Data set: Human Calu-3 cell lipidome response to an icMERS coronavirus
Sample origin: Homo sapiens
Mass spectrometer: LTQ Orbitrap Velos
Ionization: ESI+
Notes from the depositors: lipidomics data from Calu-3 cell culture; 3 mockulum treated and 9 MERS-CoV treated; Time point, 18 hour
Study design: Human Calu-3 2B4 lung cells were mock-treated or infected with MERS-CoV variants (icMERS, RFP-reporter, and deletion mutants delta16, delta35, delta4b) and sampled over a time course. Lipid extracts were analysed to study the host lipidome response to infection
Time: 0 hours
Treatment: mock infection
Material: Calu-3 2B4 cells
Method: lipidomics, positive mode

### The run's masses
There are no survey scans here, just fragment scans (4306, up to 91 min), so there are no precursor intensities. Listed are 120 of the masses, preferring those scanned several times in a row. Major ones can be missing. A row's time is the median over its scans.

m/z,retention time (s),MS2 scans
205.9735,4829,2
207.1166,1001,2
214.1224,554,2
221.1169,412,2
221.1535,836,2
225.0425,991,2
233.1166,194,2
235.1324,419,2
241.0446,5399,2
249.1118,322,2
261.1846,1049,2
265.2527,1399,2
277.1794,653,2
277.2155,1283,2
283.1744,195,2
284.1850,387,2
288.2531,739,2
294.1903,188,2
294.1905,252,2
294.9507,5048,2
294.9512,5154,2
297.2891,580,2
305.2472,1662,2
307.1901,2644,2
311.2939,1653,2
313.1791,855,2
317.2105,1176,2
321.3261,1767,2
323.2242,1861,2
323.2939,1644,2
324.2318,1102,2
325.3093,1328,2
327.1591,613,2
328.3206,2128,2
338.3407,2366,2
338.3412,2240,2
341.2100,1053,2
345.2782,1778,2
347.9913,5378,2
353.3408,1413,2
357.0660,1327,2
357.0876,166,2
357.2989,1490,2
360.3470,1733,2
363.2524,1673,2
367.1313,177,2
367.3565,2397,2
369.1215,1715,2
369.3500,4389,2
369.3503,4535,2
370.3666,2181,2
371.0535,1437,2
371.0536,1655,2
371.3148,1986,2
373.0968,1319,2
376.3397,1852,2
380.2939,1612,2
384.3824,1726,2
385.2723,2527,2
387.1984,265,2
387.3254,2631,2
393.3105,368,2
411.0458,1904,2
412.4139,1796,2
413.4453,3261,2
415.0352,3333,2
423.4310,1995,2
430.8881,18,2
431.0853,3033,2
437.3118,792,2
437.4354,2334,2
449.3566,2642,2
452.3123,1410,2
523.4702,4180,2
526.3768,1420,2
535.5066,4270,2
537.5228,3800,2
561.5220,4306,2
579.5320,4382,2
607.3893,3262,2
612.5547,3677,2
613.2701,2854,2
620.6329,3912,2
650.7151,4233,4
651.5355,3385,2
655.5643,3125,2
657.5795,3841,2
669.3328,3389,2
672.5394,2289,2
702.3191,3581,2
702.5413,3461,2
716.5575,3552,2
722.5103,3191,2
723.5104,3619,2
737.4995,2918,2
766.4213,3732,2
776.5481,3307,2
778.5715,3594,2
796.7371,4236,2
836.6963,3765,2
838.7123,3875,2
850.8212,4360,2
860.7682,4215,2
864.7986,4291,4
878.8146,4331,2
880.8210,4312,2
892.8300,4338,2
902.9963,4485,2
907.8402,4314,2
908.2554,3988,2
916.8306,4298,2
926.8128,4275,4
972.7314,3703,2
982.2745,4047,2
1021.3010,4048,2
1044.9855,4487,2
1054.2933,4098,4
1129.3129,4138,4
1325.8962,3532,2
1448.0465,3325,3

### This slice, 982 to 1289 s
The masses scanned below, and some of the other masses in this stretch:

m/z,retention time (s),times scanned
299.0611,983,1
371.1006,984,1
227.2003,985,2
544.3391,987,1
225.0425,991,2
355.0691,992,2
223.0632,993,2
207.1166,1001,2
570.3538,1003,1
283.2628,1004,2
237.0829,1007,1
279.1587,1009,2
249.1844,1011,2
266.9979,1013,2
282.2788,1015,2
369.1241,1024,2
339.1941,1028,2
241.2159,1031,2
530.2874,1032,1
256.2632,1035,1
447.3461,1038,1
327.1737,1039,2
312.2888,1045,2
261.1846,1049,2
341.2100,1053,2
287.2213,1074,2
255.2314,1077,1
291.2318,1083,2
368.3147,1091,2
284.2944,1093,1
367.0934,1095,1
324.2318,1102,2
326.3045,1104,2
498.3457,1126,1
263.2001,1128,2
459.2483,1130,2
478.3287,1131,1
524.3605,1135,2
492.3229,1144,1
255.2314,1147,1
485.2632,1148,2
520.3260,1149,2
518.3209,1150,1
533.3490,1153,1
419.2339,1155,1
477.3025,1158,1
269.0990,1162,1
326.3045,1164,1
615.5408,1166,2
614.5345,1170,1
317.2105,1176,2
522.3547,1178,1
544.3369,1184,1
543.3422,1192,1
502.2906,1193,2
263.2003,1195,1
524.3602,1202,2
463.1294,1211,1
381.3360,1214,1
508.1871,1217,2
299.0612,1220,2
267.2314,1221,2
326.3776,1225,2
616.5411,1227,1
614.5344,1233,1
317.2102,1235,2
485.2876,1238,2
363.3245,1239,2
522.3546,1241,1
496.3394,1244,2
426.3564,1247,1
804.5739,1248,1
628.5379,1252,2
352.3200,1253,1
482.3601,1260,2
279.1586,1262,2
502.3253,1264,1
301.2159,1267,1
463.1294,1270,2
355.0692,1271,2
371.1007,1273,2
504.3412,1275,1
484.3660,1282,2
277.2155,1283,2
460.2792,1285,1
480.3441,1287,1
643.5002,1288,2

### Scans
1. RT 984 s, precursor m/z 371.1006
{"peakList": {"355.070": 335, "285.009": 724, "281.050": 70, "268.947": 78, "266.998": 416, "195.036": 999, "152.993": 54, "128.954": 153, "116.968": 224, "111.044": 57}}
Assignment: Likely siloxane background ion. (p = 0.95)

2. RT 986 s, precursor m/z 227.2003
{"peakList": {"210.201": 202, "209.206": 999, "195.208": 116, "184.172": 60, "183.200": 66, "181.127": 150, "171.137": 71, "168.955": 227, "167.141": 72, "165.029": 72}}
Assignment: Ion formula probably C14H27O2+. Another ion of the same compound would help confirm this. Much of the strong signal is not assigned to this ion.

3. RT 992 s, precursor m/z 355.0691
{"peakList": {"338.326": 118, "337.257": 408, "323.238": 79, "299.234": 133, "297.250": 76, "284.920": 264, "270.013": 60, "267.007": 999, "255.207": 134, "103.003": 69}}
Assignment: Likely siloxane background ion. This scan alone may not settle the call. (p = 0.93)

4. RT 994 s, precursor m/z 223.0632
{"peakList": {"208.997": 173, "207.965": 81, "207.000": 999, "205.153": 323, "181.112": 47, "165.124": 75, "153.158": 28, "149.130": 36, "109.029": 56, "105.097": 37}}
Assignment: Likely siloxane background ion. This scan alone may not settle the call. (p = 0.93)

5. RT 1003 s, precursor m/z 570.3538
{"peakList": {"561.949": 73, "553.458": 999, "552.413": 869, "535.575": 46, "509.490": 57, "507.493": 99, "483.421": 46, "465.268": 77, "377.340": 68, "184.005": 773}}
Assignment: Ion formula probably C30H53NO7P+. This scan alone may not settle the call. Much of the strong signal is not assigned to this ion.

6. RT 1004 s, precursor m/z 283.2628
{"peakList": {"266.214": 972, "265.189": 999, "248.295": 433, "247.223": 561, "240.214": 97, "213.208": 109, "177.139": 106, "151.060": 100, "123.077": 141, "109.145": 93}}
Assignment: Ion formula probably C18H35O2+. Much of the strong signal is not assigned to this ion.

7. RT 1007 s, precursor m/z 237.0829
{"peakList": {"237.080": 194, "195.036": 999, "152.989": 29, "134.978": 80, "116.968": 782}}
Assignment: Likely inorganic or metal-containing ion. (p = 0.93)

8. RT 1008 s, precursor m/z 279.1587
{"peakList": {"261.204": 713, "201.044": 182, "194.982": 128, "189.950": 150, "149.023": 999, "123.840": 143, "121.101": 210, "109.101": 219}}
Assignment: C16H23O4+; most likely C16H22O4 as [M+H]+. No structure assigned. (p = 0.95). Class: Benzene and substituted derivatives.
Peak formulas, by exact mass: 109.101: C8H13+ (C8H10O4 lost) | 121.101: C9H13+ (C7H10O4 lost) | 149.023: C8H5O3+ (C8H18O lost)

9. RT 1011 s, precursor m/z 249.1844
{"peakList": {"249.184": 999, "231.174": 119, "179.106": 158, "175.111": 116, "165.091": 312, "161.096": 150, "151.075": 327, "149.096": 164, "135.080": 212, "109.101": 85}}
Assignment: C16H25O2+; most likely C16H24O2 as [M+H]+. No structure assigned. (p = 0.95).
Peak formulas, by exact mass: 109.101: C8H13+ (C8H12O2 lost) | 135.080: C9H11O+ (C7H14O lost) | 149.096: C10H13O+ (C6H12O lost) | 151.075: C9H11O2+ (C7H14 lost) | 161.096: C11H13O+ (C5H12O lost) | 165.091: C10H13O2+ (C6H12 lost) | 175.111: C12H15O+ (C4H10O lost) | 179.106: C11H15O2+ (C5H10 lost) | 231.174: C16H23O+ (H2O lost) | 249.184: C16H25O2+ (precursor)

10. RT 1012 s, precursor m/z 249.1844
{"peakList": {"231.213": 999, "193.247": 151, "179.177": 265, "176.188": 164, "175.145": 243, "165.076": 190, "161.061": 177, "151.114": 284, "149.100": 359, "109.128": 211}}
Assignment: The ion is C16H25O2+. This scan alone may not settle the call. Much of the strong signal is not assigned to this ion.

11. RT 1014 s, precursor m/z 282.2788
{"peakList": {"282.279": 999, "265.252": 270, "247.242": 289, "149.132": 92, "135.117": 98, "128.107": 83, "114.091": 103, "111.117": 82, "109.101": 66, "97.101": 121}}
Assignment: FA 18:1 amide, C18H35NO, [M+H]+ (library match). The chain is known only by its carbons and double bonds. (fatty acid amide).
Peak formulas, by exact mass: 97.101: C7H13+ (C11H23NO lost) | 109.101: C8H13+ (C10H23NO lost) | 111.117: C8H15+ (C10H21NO lost) | 114.091: C6H12NO+ (C12H24 lost) | 128.107: C7H14NO+ (C11H22 lost) | 135.117: C10H15+ | 149.132: C11H17+ | 247.242: C18H31+ (H2O + NH3 lost) | 265.252: C18H33O+ (NH3 lost) | 282.279: C18H36NO+ (precursor)

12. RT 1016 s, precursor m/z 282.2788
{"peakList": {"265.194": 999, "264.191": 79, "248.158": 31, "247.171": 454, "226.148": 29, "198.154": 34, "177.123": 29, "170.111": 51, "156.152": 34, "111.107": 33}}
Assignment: Ion formula probably C18H36NO+. Much of the strong signal is not assigned to this ion.

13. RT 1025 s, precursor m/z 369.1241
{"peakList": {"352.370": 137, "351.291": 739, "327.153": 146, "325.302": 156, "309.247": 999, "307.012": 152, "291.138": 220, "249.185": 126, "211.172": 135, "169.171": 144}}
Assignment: The ion is C21H22O4P+. This scan alone may not settle the call.

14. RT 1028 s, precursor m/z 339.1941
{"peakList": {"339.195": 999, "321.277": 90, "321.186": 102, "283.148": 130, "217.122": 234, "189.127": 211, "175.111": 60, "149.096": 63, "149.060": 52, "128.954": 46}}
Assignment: The ion is C22H27O3+. (p = 0.99).
Peak formulas, by exact mass: 149.060: C9H9O2+ (C13H18O lost) | 149.096: C10H13O+ (C12H14O2 lost) | 175.111: C12H15O+ (C10H12O2 lost) | 189.127: C13H17O+ (C9H10O2 lost) | 217.122: C14H17O2+ (C8H10O lost) | 339.195: C22H27O3+ (precursor)

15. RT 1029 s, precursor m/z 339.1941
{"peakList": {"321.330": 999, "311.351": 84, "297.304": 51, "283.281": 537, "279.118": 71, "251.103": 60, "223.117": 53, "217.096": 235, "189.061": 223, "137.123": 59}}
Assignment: The ion is C22H27O3+. This scan alone may not settle the call. Much of the strong signal is not assigned to this ion.

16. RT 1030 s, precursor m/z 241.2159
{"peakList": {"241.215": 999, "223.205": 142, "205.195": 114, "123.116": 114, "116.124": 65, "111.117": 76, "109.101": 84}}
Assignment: C15H29O2+; most likely C15H28O2 as [M+H]+. No structure assigned. (p = 0.89).
Peak formulas, by exact mass: 109.101: C8H13+ (C7H16O2 lost) | 111.117: C8H15+ (C7H14O2 lost) | 123.116: C9H15+ (C6H14O2 lost) | 205.195: C15H25+ (2 H2O lost) | 223.205: C15H27O+ (H2O lost) | 241.215: C15H29O2+ (precursor)
Chance of each structure for C15H28O2 [M+H]+: 4-[2-(4-hydroxycyclohexyl)propan-2-yl]cyclohexan-1-ol, CC(C)(C1CCC(O)CC1)C1CCC(O)CC1: 0.43 | 2-[2-(2-hydroxycyclohexyl)propan-2-yl]cyclohexan-1-ol, CC(C)(C1CCCCC1O)C1CCCCC1O: 0.04 | 7-(2,3-dimethylbutyl)-3,5,7-trimethyloxepan-2-one, CC1CC(C)C(=O)OC(C)(CC(C)C(C)C)C1: 0.03 | not listed: 0.50

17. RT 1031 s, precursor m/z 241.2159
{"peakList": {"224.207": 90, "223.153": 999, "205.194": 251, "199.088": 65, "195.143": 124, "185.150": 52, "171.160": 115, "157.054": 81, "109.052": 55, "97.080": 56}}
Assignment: Ion formula probably C15H29O2+. Much of the strong signal is not assigned to this ion.

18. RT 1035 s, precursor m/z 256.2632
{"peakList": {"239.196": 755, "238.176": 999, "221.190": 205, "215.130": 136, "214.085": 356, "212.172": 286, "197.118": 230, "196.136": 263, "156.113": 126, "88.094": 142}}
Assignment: Ion formula probably C16H34NO+. This scan alone may not settle the call.

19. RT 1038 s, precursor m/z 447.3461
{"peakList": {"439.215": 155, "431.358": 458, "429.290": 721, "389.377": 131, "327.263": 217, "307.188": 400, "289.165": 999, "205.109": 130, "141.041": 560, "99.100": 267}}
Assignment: Ion formula probably C28H47O4+. Much of the strong signal is not assigned to this ion.

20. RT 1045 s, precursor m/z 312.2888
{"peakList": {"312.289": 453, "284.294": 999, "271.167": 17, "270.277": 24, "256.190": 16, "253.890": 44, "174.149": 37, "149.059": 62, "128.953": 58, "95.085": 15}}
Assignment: C19H38NO2+; most likely C19H37NO2 as [M+H]+. No structure assigned. (p = 0.72).
Peak formulas, by exact mass: 284.294: C18H38NO+ (CO lost) | 312.289: C19H38NO2+ (precursor)
Chance of each structure for C19H37NO2 [M+H]+: N-formyloctadecanamide, CCCCCCCCCCCCCCCCCC(=O)NC=O: 0.22 | not listed: 0.78

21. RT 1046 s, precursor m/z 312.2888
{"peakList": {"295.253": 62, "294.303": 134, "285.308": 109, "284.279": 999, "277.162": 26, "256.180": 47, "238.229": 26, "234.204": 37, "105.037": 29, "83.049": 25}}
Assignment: Ion formula probably C19H38NO2+. Much of the strong signal is not assigned to this ion.

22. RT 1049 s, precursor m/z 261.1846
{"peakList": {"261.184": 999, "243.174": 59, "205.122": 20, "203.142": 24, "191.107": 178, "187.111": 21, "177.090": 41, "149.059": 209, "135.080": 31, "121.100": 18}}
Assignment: The ion is C17H25O2+. (p = 0.98).
Peak formulas, by exact mass: 121.100: C9H13+ (C8H12O2 lost) | 135.080: C9H11O+ (C8H14O lost) | 149.059: C9H9O2+ (C8H16 lost) | 177.090: C11H13O2+ (C6H12 lost) | 187.111: C13H15O+ (C4H10O lost) | 191.107: C12H15O2+ (C5H10 lost) | 203.142: C14H19O+ (C3H6O lost) | 205.122: C13H17O2+ (C4H8 lost) | 243.174: C17H23O+ (H2O lost) | 261.184: C17H25O2+ (precursor)

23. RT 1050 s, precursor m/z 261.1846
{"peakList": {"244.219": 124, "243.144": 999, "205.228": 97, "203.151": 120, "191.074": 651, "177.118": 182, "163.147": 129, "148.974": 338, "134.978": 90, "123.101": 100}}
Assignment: The ion is C17H25O2+. This scan alone may not settle the call. Much of the strong signal is not assigned to this ion.

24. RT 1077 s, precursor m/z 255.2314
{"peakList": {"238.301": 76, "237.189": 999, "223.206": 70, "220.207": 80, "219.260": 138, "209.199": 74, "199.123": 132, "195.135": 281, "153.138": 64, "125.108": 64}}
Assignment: Ion formula probably C16H31O2+. Another ion of the same compound would help confirm this. Much of the strong signal is not assigned to this ion.

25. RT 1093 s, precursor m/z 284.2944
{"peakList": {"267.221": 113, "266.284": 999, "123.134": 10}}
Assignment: C18H38NO+; most likely C18H37NO as [M+H]+. No structure assigned. (p = 0.77).
Peak formulas, by exact mass: 266.284: C18H36N+ (H2O lost)

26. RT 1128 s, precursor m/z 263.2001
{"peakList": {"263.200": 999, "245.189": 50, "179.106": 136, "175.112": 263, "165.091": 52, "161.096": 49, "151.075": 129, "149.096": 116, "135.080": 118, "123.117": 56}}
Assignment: The ion is C17H27O2+. (p = 0.99).
Peak formulas, by exact mass: 123.117: C9H15+ (C8H12O2 lost) | 135.080: C9H11O+ (C8H16O lost) | 149.096: C10H13O+ (C7H14O lost) | 151.075: C9H11O2+ (C8H16 lost) | 161.096: C11H13O+ (C6H14O lost) | 165.091: C10H13O2+ (C7H14 lost) | 175.112: C12H15O+ (C5H12O lost) | 179.106: C11H15O2+ (C6H12 lost) | 245.189: C17H25O+ (H2O lost) | 263.200: C17H27O2+ (precursor)

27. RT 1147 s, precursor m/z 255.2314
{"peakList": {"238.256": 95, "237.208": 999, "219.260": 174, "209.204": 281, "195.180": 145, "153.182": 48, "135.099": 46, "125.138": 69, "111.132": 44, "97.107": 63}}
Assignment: Ion formula probably C16H31O2+. Much of the strong signal is not assigned to this ion.

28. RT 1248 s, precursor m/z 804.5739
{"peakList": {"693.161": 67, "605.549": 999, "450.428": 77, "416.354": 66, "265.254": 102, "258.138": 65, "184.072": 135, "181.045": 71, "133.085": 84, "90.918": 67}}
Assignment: Ion formula probably C43H83NO10P+. (p = 0.73).
Peak formulas, by exact mass: 184.072: C5H15NO4P+ | 450.428: C29H56NO2+ | 605.549: C39H73O4+ (C4H10NO6P lost)
Chance of each structure for C43H82NO10P [M+H]+: PT(18:0/18:1(9Z)), CCCCCCCCC=CCCCCCCCC(=O)OC(COC(=O)CCCCCCCCCCCCCCCCC)COP(=O)(O)OC(C)C(N)C(=O)O: 0.21 | CCCCCCCCC=CCCCCCCCC(=O)OC(COC(=O)CCCCCCCCCCCCCCCCC)COP(=O)(O)OCC(NC)C(=O)O: 0.04 | not listed: 0.75

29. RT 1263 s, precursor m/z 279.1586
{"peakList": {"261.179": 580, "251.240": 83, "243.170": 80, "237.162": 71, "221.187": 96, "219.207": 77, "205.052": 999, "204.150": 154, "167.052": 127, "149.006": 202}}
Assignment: The ion is C16H23O4+. This scan alone may not settle the call. Much of the strong signal is not assigned to this ion.

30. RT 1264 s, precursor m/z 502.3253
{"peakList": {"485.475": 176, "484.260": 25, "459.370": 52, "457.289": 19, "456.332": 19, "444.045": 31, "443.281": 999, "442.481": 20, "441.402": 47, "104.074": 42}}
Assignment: The ion is C24H50NNaO6P+. This scan alone may not settle the call.

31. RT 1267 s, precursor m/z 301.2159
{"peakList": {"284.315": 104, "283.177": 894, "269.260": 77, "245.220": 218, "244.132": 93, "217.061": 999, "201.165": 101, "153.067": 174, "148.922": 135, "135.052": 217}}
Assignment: The ion is C20H29O2+. This scan alone may not settle the call.

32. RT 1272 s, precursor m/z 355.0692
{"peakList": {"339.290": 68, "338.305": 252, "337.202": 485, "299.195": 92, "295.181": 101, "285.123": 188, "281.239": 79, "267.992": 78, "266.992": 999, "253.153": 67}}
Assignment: Likely siloxane background ion. This scan alone may not settle the call. (p = 0.93)

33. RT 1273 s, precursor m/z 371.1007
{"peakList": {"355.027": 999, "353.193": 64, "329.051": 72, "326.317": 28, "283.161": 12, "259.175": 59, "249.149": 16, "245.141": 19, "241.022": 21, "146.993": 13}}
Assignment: Likely siloxane background ion. This scan alone may not settle the call. (p = 0.93)

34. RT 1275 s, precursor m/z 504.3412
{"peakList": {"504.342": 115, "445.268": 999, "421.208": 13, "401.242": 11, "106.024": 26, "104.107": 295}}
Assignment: A weak lead: LPC O-16:0, C24H52NO6P, [M+Na]+. (p = 0.62).
Peak formulas, by exact mass: 104.107: C5H14NO+ | 445.268: C21H43NaO6P+ (C3H9N lost) | 504.342: C24H52NNaO6P+ (precursor)

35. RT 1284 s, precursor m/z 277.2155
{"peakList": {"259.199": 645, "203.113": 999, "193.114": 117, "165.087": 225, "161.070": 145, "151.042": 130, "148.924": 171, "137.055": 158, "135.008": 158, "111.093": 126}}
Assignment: The ion is C18H29O2+. This scan alone may not settle the call. Much of the strong signal is not assigned to this ion.

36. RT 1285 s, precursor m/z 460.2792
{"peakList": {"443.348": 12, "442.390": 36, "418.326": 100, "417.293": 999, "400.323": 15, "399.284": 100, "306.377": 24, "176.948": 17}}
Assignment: The ion is C21H44NNaO6P+. Another ion of the same compound would help confirm this. Much of the strong signal is not assigned to this ion.

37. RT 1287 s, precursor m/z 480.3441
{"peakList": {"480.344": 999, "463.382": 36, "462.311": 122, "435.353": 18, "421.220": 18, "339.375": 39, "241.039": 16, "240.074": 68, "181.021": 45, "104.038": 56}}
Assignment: The ion is C24H51NO6P+. (p = 0.97) Class: Glycerophospholipids. This scan alone may not settle the call.

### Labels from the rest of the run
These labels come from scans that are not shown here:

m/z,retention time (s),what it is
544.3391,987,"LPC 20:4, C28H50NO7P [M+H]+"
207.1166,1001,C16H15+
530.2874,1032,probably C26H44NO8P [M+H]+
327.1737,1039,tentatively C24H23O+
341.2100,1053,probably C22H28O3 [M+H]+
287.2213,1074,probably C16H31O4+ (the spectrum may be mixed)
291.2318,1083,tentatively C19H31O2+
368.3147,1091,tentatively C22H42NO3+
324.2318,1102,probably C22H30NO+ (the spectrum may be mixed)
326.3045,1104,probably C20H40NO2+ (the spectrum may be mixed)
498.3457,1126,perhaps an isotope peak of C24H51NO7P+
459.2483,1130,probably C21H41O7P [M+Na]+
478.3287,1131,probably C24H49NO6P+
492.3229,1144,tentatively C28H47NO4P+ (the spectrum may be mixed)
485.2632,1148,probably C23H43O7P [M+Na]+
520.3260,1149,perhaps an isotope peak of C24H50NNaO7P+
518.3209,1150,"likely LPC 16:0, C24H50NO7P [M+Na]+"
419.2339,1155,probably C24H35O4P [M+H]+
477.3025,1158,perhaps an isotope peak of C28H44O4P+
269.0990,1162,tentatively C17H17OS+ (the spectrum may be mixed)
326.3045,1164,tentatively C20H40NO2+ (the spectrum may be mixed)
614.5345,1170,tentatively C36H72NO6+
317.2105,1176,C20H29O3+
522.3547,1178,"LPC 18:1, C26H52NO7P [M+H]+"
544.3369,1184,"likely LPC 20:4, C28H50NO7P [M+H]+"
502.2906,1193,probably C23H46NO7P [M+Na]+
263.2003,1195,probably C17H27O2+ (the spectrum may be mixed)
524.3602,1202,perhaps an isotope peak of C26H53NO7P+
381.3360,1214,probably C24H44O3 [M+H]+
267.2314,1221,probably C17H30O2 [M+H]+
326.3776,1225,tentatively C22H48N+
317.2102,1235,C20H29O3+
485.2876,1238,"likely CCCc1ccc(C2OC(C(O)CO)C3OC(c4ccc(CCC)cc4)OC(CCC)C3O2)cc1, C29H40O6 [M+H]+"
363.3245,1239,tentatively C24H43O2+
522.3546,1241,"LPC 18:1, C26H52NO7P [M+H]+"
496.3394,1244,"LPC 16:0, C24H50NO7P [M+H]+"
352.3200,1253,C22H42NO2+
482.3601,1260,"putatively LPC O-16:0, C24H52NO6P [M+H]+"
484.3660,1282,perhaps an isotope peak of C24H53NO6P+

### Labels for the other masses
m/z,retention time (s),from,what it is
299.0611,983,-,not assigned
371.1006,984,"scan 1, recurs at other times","probably a siloxane background ion (perhaps background, or a peak's tail)"
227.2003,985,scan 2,tentatively C14H27O2+ (the spectrum may be mixed)
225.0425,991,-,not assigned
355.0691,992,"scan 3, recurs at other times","probably a siloxane background ion (perhaps background, or a peak's tail)"
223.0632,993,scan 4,probably a siloxane background ion
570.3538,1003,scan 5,tentatively C30H53NO7P+ (the spectrum may be mixed)
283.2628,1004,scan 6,tentatively C18H35O2+ (the spectrum may be mixed)
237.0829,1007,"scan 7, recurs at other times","probably an inorganic or metal-containing ion (perhaps background, or a peak's tail)"
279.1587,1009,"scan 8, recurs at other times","probably C16H22O4 [M+H]+ (perhaps background, or a peak's tail)"
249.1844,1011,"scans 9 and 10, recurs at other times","probably C16H24O2 [M+H]+ (perhaps background, or a peak's tail)"
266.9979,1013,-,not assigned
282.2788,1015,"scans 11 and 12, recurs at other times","putatively FA 18:1 amide, C18H35NO [M+H]+, usually a lab contaminant (perhaps background, or a peak's tail)"
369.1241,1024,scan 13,probably C21H22O4P+
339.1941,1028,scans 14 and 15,C22H27O3+
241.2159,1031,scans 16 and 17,probably C15H28O2 [M+H]+
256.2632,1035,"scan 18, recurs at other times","tentatively C16H34NO+ (perhaps background, or a peak's tail)"
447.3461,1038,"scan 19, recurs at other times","tentatively C28H47O4+ (the spectrum may be mixed) (perhaps background, or a peak's tail)"
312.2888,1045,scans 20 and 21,probably C19H37NO2 [M+H]+
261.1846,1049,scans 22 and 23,C17H25O2+
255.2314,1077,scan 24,tentatively C16H31O2+ (the spectrum may be mixed)
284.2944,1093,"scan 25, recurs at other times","probably C18H37NO [M+H]+ (perhaps background, or a peak's tail)"
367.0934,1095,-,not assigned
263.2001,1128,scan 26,C17H27O2+
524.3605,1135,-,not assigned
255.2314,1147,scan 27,tentatively C16H31O2+ (the spectrum may be mixed)
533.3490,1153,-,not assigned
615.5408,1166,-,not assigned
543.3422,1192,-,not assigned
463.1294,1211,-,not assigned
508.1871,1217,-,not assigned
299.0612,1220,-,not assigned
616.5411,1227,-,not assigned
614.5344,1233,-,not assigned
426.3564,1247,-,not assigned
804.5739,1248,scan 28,tentatively C43H83NO10P+
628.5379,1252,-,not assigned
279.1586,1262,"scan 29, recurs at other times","probably C16H23O4+ (the spectrum may be mixed) (perhaps background, or a peak's tail)"
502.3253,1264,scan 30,probably C24H50NNaO6P+
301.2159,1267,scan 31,probably C20H29O2+
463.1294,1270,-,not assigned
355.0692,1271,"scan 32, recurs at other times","probably a siloxane background ion (perhaps background, or a peak's tail)"
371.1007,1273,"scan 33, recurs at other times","probably a siloxane background ion (perhaps background, or a peak's tail)"
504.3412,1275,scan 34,"tentatively LPC O-16:0, C24H52NO6P [M+Na]+"
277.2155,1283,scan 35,probably C18H29O2+ (the spectrum may be mixed)
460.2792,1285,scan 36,probably C21H44NNaO6P+ (the spectrum may be mixed)
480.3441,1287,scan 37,probably C24H51NO6P+
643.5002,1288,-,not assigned